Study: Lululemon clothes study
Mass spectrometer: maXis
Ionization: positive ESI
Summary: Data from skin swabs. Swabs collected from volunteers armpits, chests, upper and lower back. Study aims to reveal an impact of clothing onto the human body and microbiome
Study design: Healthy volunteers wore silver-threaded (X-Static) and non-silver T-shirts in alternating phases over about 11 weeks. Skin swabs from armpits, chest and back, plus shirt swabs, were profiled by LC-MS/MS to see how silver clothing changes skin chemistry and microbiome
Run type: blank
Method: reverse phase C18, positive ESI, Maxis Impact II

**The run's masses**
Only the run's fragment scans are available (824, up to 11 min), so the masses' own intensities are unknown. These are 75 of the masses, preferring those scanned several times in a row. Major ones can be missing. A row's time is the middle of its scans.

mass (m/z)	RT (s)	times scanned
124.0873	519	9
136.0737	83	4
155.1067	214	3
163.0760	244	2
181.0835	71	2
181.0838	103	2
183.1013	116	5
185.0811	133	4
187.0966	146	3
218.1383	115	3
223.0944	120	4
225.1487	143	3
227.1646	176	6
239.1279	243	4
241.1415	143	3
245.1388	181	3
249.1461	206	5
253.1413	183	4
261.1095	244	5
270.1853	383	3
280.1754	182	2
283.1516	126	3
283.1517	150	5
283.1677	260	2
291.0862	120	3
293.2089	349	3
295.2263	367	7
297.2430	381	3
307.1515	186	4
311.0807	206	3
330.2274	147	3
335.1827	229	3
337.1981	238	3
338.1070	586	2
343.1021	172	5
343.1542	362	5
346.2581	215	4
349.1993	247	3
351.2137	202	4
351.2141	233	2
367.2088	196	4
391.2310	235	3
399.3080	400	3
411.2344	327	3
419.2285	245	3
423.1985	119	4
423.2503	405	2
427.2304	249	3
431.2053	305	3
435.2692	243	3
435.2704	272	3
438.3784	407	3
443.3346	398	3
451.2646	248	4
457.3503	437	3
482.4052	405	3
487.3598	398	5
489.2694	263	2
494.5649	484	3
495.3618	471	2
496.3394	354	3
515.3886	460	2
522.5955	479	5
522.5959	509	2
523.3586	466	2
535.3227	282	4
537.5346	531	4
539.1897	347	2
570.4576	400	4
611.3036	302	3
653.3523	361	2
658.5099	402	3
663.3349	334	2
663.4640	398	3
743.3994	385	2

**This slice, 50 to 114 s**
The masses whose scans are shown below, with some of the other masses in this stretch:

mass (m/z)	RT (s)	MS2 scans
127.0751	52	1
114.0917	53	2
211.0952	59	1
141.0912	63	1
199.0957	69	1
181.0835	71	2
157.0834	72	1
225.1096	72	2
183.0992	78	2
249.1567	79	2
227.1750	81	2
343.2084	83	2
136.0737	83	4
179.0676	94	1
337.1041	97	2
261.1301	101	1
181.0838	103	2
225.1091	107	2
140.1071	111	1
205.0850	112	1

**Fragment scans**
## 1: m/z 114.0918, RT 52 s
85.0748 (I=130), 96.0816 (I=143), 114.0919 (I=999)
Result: Tentative composition C6H12NO+.
Fragment ions:
- m/z 96.0816 C6H10N+ (H2O lost)
- m/z 114.0919 precursor

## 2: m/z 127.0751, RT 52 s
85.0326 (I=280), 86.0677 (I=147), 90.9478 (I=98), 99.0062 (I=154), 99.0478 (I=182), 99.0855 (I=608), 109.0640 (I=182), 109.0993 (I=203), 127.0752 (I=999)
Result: Tentative composition C7H11O2+. Much of the strong signal is not assigned to this ion.

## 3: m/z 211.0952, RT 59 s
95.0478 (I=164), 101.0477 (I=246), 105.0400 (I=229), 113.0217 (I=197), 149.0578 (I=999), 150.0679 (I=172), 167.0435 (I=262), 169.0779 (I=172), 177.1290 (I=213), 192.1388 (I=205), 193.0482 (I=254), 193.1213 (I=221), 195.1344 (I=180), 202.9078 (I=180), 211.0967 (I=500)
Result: The ion is C11H15O4+. A better scan would help confirm this. Much of the strong signal is not assigned to this ion.

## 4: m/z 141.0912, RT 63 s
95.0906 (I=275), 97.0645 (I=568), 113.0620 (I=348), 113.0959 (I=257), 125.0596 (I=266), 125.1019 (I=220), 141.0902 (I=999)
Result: The ion is C8H13O2+.
Fragment ions:
- m/z 97.0645 C6H9O+ (C2H4O lost)
- m/z 113.0959 C7H13O+ (CO lost)
- m/z 125.0596 C7H9O2+ (CH4 lost)
- m/z 141.0902 precursor

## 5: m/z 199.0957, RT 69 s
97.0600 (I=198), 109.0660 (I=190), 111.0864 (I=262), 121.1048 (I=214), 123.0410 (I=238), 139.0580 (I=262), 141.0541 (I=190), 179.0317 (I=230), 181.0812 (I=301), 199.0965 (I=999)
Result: Tentative composition C10H15O4+. A better scan would help confirm this.

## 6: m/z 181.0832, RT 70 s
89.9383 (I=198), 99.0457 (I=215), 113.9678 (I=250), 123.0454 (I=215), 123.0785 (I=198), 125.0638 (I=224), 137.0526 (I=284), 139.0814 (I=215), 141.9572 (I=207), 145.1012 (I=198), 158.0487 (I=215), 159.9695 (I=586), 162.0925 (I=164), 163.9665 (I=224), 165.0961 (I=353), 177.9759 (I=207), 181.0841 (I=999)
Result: Tentative composition C8H14NaO3+. This ion alone may not settle the call. Much of the strong signal is not assigned to this ion.

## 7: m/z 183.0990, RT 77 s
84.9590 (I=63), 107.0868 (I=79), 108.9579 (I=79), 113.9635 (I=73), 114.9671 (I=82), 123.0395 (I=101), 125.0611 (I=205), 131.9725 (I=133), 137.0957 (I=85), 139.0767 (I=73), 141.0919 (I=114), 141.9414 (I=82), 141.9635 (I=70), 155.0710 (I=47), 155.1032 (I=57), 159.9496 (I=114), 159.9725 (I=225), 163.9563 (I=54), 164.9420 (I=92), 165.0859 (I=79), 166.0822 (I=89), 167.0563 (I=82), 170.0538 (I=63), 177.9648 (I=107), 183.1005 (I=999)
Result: Tentative composition C10H15O3+. A better scan would help confirm this.

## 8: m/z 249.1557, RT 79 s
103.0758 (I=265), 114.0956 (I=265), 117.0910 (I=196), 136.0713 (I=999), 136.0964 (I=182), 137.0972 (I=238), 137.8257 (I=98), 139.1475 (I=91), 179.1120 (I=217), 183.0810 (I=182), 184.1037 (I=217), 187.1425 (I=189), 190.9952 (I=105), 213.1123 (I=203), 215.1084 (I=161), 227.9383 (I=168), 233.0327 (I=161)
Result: The ion is C12H22N2NaO2+. A better scan would help confirm this. Much of the strong signal is not assigned to this ion.

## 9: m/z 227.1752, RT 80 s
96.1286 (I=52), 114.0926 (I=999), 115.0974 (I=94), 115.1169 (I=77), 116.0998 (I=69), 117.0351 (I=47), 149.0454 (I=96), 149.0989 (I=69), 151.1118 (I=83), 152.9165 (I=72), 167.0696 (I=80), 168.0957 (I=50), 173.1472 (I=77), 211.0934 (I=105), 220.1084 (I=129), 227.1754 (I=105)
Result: The ion is C12H23N2O2+. A better scan would help confirm this.
Fragment ions:
- m/z 114.0926 C6H12NO+ (C6H11NO lost)
- m/z 117.0351 C8H5O+
- m/z 151.1118 C10H15O+ (C2H8N2O lost)
- m/z 227.1754 precursor

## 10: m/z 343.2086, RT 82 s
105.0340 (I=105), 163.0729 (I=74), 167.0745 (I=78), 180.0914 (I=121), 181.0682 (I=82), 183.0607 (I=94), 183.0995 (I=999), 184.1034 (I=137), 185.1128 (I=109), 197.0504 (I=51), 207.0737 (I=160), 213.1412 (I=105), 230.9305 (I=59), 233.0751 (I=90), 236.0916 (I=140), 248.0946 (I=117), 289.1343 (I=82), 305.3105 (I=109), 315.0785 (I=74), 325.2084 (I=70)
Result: The ion is C16H32NaO6+. A better scan would help confirm this.
Fragment ions:
- m/z 105.0340 C7H5O+
- m/z 185.1128 C8H18NaO3+ (C8H14O3 lost)

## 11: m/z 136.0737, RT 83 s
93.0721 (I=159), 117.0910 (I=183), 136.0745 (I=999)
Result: Tentative composition C6H11NNaO+. A better scan would help confirm this.

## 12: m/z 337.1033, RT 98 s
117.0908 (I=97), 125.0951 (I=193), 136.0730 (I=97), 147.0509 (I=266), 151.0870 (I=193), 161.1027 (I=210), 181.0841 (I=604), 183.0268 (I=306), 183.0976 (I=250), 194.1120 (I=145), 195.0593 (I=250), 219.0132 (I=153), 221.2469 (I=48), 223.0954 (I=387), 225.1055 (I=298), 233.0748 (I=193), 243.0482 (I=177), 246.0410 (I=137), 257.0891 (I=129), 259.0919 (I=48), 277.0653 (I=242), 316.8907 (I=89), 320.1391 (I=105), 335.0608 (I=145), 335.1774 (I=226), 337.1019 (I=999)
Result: Tentative composition C18H18NaO5+. This ion alone may not settle the call.

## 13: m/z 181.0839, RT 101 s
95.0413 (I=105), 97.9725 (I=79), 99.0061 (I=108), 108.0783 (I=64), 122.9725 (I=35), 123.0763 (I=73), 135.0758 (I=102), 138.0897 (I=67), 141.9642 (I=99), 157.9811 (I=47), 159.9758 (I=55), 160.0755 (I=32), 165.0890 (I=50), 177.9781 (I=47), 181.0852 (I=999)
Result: The ion is C8H14NaO3+. This ion alone may not settle the call.

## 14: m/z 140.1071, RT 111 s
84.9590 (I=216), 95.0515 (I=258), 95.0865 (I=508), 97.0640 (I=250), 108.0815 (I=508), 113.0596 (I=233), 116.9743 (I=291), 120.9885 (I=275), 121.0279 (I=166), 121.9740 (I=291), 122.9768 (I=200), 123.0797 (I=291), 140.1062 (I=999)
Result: Ion C8H14NO+, likely [M+H]+ of C8H13NO; structure open.

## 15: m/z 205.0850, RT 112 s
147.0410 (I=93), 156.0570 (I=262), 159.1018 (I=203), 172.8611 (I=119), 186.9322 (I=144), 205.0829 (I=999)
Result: Tentative composition C10H14NaO3+. This ion alone may not settle the call.

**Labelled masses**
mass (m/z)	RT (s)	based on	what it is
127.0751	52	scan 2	tentatively C7H11O2+ (the spectrum may be mixed)
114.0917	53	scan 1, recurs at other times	tentatively C6H12NO+ (perhaps background, or a peak's tail)
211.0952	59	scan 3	probably C11H15O4+ (the spectrum may be mixed)
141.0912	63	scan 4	C8H13O2+
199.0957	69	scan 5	tentatively C10H15O4+
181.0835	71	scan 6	tentatively C8H14NaO3+ (the spectrum may be mixed)
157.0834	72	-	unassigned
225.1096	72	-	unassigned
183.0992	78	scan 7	tentatively C10H15O3+
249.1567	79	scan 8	probably C12H22N2NaO2+ (the spectrum may be mixed)
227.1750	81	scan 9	probably C12H23N2O2+
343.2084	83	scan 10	probably C16H32NaO6+
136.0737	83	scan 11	tentatively C6H11NNaO+
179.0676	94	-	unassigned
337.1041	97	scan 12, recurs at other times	tentatively C18H18NaO5+ (perhaps background, or a peak's tail)
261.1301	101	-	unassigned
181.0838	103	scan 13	probably C8H14NaO3+
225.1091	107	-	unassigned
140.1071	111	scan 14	probably C8H13NO [M+H]+
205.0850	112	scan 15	tentatively C10H14NaO3+